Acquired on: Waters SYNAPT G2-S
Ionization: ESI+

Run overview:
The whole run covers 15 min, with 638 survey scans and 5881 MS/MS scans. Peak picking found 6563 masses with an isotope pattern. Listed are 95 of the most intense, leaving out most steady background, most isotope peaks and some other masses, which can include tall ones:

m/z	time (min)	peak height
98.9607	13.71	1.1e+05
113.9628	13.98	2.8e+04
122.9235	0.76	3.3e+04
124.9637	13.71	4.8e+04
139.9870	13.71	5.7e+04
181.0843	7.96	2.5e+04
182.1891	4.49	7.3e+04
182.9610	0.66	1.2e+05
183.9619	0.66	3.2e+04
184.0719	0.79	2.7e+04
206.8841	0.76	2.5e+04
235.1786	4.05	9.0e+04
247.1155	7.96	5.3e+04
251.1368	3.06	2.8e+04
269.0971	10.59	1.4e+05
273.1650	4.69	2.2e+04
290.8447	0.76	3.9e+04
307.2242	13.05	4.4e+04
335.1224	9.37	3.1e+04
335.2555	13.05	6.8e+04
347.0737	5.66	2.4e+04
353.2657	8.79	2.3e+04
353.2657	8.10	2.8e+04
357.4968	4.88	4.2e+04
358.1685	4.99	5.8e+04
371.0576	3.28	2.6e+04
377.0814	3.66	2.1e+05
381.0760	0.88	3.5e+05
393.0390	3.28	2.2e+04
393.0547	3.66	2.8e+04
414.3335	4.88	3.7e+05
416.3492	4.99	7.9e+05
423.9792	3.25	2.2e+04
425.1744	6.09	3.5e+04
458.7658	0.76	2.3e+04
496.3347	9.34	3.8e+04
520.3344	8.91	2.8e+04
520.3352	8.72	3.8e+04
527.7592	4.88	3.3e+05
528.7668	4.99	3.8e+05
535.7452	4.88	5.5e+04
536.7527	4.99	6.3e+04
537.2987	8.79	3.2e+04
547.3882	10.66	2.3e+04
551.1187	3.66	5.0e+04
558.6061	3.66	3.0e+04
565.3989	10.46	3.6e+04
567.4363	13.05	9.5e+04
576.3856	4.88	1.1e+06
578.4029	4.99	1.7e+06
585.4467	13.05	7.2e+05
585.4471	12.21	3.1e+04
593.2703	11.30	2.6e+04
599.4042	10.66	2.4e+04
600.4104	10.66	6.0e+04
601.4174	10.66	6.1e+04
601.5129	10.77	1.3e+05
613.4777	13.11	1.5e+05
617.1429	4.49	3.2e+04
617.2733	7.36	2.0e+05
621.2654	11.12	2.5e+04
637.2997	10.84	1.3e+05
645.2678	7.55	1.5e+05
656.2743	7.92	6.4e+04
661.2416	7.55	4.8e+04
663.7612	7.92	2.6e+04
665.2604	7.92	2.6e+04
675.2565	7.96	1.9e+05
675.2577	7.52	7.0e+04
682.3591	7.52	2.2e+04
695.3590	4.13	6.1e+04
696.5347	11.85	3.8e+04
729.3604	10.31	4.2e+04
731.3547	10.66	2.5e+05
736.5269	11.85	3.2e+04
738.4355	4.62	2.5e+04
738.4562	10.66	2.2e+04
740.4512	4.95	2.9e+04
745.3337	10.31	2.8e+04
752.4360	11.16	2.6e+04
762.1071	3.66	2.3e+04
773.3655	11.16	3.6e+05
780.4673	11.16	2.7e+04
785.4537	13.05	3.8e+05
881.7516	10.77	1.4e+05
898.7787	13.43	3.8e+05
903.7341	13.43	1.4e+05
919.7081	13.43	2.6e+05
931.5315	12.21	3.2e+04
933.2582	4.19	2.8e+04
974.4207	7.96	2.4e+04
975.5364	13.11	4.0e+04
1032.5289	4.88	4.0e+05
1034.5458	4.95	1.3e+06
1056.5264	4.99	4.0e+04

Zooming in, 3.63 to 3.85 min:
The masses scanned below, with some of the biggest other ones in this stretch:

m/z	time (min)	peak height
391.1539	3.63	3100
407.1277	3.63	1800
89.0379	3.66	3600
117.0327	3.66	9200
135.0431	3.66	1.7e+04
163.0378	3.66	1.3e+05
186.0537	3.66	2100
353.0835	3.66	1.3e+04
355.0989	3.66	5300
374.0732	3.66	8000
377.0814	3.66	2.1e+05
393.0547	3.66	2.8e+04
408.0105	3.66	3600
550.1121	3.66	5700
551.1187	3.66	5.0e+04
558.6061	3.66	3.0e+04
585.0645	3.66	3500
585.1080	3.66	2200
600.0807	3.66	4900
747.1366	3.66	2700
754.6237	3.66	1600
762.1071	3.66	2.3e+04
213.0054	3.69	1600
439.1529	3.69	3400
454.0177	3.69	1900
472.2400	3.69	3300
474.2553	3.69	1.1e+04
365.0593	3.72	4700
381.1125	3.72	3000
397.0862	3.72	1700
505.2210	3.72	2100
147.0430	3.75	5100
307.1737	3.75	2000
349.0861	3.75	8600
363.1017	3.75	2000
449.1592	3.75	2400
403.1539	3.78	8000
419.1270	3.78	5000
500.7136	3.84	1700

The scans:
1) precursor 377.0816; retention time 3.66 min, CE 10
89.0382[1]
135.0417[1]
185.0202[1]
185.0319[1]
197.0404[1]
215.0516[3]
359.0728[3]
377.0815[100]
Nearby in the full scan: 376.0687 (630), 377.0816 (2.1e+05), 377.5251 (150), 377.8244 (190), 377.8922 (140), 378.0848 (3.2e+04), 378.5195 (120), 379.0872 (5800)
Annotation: [M+Na]+ of C16H18O9; best candidate, uncertain: Chlorogenic Acid, O=C(C=Cc1ccc(O)c(O)c1)OC1CC(O)(C(=O)O)CC(O)C1O. Confidence 0.57. Class: Organooxygen compounds.
Candidates for C16H18O9 [M+Na]+, with the chance of each: Chlorogenic Acid, O=C(C=Cc1ccc(O)c(O)c1)OC1CC(O)(C(=O)O)CC(O)C1O (57%); Cryptochlorogenic acid, O=C(C=Cc1ccc(O)c(O)c1)OC1C(O)CC(O)(C(=O)O)CC1O (9%); 1-Caffeoylquinic acid, O=C(C=Cc1ccc(O)c(O)c1)OC1(C(=O)O)CC(O)C(O)C(O)C1 (5%); O=C(C=Cc1cc(O)cc(O)c1)OC1CC(O)(C(=O)O)CC(O)C1O (3%); other (26%)
Peaks: m/z 377.0815 C16H18NaO9+ precursor; m/z 359.0728 C16H16NaO8+; m/z 215.0516 C7H12NaO6+; m/z 197.0404 C7H10NaO5+; m/z 185.0202 C9H6NaO3+; m/z 135.0417 C6H8NaO2+; m/z 89.0382 C7H5+

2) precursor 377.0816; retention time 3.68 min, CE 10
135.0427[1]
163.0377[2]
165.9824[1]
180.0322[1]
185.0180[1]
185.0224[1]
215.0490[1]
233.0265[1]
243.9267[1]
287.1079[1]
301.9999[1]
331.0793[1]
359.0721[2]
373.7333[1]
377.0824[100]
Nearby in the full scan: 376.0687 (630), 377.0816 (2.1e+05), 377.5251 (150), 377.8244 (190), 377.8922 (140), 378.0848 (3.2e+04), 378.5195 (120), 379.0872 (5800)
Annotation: Ion formula C16H18NaO9+; adduct and structure open. Confidence 0.96.
Candidates for C16H18O9 [M+Na]+, with the chance of each: Cryptochlorogenic acid, O=C(C=Cc1ccc(O)c(O)c1)OC1C(O)CC(O)(C(=O)O)CC1O (11%); Chlorogenic Acid, O=C(C=Cc1ccc(O)c(O)c1)OC1CC(O)(C(=O)O)CC(O)C1O (8%); O=C(C=Cc1cc(O)cc(O)c1)OC1CC(O)(C(=O)O)CC(O)C1O (3%); O=COC1(O)CC(O)C(OC(=O)C=Cc2ccc(O)c(O)c2)C(O)C1 (3%); O=C(C=Cc1ccc(O)c(O)c1)OC1CC(O)CC(O)(C(=O)O)C1O (3%); other (72%)
Peaks: m/z 377.0824 C16H18NaO9+ precursor; m/z 359.0721 C16H16NaO8+; m/z 331.0793 C15H16NaO7+; m/z 233.0265 C6H10NaO8+; m/z 163.0377 C9H7O3+; m/z 135.0427 C8H7O2+

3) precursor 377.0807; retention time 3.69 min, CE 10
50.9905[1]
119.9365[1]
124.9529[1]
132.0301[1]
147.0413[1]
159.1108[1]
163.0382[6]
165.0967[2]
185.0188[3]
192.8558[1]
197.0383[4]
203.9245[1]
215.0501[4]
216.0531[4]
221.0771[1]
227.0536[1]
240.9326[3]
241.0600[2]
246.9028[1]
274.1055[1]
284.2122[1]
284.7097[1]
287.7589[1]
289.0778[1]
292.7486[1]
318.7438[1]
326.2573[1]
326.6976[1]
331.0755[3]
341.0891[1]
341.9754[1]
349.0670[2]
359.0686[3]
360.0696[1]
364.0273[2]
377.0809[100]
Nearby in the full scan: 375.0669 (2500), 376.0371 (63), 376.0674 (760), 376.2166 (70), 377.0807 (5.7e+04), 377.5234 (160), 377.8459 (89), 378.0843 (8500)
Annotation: [M+Na]+ of C16H18O9; a weak lead is Chlorogenic Acid, O=C(C=Cc1ccc(O)c(O)c1)OC1CC(O)(C(=O)O)CC(O)C1O or something close to it.

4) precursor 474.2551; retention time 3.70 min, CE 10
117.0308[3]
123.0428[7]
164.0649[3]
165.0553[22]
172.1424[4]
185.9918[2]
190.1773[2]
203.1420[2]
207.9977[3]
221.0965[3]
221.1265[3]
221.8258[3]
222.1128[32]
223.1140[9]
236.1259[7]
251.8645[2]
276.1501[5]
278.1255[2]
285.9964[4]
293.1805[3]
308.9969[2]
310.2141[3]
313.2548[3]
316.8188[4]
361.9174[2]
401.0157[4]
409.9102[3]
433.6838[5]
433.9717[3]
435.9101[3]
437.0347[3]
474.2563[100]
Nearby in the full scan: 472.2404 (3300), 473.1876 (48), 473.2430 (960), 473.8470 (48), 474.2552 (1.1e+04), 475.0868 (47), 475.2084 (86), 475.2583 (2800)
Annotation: [M+H]+ of C25H35N3O6; a weak lead is Di-dihydrocaffeoyl spermidine, O=C(CCc1ccc(O)c(O)c1)NCCCCNCCCNC(=O)CCc1ccc(O)c(O)c1 or something close to it.

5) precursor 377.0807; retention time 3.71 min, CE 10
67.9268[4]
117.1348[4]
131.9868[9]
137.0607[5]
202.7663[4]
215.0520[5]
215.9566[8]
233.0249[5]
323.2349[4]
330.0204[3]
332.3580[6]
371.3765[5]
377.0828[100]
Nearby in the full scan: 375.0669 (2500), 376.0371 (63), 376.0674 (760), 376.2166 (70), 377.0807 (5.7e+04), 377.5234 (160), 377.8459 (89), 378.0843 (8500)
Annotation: Ion formula C16H18NaO9+; adduct and structure open. This scan alone may not settle the call.

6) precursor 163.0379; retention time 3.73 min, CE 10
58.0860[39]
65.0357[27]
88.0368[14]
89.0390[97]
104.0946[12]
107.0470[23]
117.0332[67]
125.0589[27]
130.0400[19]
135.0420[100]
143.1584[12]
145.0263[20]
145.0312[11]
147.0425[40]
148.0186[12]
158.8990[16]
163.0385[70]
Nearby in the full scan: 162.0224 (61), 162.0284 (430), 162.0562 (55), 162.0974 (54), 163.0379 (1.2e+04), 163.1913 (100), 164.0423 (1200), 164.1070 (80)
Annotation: Appears at about the same time as scan 3, whose fragments include this mass, so it may be a piece broken off in the ion source. Without that clue: Ion formula C9H7O3+; adduct and structure open. May be an in-source fragment.

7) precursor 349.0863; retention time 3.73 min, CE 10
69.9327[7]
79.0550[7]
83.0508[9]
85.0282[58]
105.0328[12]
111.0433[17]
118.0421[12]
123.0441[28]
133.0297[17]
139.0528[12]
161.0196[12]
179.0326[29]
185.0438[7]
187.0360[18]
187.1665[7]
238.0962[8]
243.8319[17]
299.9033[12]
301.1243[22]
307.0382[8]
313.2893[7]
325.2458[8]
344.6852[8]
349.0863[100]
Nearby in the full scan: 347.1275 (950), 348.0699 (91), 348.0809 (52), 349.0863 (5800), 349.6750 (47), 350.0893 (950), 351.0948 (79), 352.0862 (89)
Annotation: Best ion formula, uncertain: C15H18NaO8+. Confidence 0.71.
Candidates for C15H18O8 [M+Na]+, with the chance of each: O=C(O)C=Cc1ccc(OC2OC(CO)C(O)C(O)C2O)cc1 (17%); O=C(O)C=Cc1ccccc1OC1OC(CO)C(O)C(O)C1O (4%); Coumaroyl Hexoside, O=C(C=Cc1ccc(O)cc1)OC1OC(CO)C(O)C(O)C1O (4%); O=C(C=C(O)c1ccccc1)OC1OC(CO)C(O)C(O)C1O (3%); other (72%)
Peaks: m/z 349.0863 C15H18NaO8+ precursor; m/z 187.0360 C9H8NaO3+; m/z 185.0438 C8H9O5+; m/z 179.0326 C9H7O4+; m/z 161.0196 C7H6NaO3+; m/z 139.0528 C11H7+; m/z 123.0441 C7H7O2+; m/z 111.0433 C6H7O2+; m/z 105.0328 C7H5O+; m/z 85.0282 C4H5O2+; m/z 79.0550 C6H7+

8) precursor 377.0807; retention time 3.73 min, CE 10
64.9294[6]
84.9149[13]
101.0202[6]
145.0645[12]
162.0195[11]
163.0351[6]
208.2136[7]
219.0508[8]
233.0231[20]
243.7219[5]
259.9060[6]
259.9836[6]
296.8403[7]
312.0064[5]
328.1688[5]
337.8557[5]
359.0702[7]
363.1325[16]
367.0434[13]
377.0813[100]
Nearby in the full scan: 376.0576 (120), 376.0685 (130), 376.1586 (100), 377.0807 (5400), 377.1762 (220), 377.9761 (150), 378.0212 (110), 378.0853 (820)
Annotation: Ion formula C16H18NaO9+; adduct and structure open. This scan alone may not settle the call.

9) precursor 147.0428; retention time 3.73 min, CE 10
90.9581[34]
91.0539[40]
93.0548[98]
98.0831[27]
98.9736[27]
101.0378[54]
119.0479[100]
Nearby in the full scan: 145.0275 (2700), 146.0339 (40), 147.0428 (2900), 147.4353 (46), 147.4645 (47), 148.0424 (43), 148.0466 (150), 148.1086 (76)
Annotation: Ion formula C9H7O2+; adduct and structure open. Confidence 0.95.
Peaks: m/z 119.0479 C8H7O+; m/z 101.0378 C8H5+; m/z 91.0539 C7H7+

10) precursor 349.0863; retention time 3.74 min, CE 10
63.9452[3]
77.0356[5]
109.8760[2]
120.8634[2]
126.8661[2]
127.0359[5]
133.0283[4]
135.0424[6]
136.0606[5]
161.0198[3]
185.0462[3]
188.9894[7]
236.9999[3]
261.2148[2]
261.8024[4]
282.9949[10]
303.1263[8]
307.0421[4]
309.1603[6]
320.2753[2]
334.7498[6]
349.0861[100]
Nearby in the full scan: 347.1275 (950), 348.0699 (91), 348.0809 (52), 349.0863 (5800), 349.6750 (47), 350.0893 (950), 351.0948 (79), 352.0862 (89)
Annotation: Best ion formula, uncertain: C15H18NaO8+. This scan alone may not settle the call.

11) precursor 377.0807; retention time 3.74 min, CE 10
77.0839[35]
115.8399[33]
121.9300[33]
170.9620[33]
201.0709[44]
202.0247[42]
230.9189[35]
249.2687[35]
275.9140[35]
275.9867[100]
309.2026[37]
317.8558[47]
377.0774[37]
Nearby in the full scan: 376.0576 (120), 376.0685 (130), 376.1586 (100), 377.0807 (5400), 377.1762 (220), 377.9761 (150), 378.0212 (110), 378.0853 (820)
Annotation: Ion formula C16H18NaO9+; adduct and structure open. This scan alone may not settle the call. Some main peaks are unassigned, so the spectrum may be mixed.

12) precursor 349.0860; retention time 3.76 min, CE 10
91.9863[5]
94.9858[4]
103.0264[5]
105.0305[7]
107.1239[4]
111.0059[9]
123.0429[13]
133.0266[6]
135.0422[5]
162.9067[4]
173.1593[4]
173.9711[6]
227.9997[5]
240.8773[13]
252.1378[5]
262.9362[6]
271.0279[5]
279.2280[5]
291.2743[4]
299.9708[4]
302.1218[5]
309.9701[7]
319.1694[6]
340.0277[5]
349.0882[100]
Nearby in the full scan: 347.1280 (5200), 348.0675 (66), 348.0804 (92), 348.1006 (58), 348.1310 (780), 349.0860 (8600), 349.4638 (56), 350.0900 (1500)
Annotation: Best ion formula, uncertain: C15H18NaO8+. This scan alone may not settle the call.

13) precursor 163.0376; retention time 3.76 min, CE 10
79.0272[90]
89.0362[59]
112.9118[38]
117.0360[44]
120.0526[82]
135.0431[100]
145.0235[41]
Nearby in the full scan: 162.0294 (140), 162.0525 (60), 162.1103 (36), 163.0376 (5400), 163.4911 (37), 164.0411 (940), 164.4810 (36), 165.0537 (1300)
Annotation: Elutes with scan 3, whose fragments include this mass, so it may be a piece broken off in the ion source. Going by this scan only: Ion formula C9H7O3+; adduct and structure open. May be an in-source fragment. Some main peaks are unassigned, so the spectrum may be mixed.

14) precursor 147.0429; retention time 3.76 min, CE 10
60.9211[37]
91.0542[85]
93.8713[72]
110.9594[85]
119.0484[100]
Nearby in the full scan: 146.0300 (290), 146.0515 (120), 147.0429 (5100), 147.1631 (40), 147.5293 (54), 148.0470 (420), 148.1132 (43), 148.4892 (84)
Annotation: Ion formula C9H7O2+; adduct and structure open. Some main peaks are unassigned, so the spectrum may be mixed.

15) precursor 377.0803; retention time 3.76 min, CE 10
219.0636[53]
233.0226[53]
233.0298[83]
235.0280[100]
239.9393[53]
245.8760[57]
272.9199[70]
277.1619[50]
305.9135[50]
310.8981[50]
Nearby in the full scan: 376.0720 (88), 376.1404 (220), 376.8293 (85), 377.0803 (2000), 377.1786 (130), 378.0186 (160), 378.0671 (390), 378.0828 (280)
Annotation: Ion formula C16H18NaO9+; adduct and structure open. This scan alone may not settle the call. Some main peaks are unassigned, so the spectrum may be mixed.

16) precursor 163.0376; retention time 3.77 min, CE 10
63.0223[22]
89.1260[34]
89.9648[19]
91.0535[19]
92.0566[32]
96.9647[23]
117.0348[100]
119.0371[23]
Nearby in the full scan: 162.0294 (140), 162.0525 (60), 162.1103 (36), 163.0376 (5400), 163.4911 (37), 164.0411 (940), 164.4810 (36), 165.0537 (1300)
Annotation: Appears at about the same time as scan 3, whose fragments include this mass, so it may be a piece broken off in the ion source. Going by this scan only: Ion formula C9H7O3+; adduct and structure open.

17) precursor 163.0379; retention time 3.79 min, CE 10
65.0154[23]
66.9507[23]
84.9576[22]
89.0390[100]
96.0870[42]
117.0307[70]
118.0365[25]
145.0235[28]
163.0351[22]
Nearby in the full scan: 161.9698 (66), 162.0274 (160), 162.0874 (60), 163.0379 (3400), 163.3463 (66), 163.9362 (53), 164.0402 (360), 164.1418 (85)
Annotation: Appears at about the same time as scan 3, whose fragments include this mass, so it may be a piece formed before the scan. From this scan alone: Ion formula C9H7O3+; adduct and structure open.

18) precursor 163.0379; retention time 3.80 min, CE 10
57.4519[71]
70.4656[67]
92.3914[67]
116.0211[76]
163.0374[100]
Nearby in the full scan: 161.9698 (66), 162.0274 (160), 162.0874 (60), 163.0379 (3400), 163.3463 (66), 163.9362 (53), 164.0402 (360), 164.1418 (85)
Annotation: Elutes with scan 3, whose fragments include this mass, so it may be a piece formed before the scan. From this scan alone: Ion formula C9H7O3+; adduct and structure open. This scan alone may not settle the call. Some main peaks are unassigned, so the spectrum may be mixed.

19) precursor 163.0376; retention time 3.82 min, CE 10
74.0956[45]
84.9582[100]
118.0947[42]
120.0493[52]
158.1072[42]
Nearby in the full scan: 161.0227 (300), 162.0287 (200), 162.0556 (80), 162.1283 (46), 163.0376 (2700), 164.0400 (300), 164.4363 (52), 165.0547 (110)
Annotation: Appears at about the same time as scan 3, whose fragments include this mass, so it may be a piece formed before the scan. From this scan alone: Ion formula C9H7O3+; adduct and structure open. This scan alone may not settle the call. Some main peaks are unassigned, so the spectrum may be mixed.

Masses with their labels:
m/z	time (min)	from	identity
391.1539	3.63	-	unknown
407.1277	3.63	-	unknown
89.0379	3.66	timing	probably an in-source fragment of the molecule that gives 377.0814 (tentatively Chlorogenic Acid)
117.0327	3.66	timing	probably an in-source fragment of the molecule that gives 163.0378 (C9H7O3+)
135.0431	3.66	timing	probably an in-source fragment of the molecule that gives 377.0814 (tentatively Chlorogenic Acid)
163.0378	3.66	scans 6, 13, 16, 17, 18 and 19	probably C9H7O3+
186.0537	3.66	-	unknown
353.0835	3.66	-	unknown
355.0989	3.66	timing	probably [M+H]+ of the molecule that gives 377.0814 (tentatively Chlorogenic Acid)
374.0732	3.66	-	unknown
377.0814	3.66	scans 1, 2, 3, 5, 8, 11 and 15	tentatively Chlorogenic Acid, C16H18O9 [M+Na]+
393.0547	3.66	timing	probably [M+K]+ of the molecule that gives 377.0814 (tentatively Chlorogenic Acid)
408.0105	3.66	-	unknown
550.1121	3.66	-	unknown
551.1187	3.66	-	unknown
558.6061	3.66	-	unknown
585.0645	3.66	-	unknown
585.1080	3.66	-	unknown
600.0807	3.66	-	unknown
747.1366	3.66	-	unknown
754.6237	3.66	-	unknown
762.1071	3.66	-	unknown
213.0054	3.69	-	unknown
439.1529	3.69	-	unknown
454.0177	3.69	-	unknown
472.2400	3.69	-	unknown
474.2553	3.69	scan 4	tentatively Di-dihydrocaffeoyl spermidine or an isomer, C25H35N3O6 [M+H]+
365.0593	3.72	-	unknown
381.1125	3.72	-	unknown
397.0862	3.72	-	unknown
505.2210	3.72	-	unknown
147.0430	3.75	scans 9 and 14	C9H7O2+
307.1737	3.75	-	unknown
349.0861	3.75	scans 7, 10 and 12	tentatively C15H18NaO8+
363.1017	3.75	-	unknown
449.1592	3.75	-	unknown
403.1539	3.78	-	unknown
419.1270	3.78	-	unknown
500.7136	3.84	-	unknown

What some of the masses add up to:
- At 3.66 min, 5 masses probably come from one molecule, tentatively Chlorogenic Acid (C16H18O9): 377.0814 [M+Na]+, 355.0989 [M+H]+, 393.0547 [M+K]+, 89.0379 fragment and 135.0431 fragment.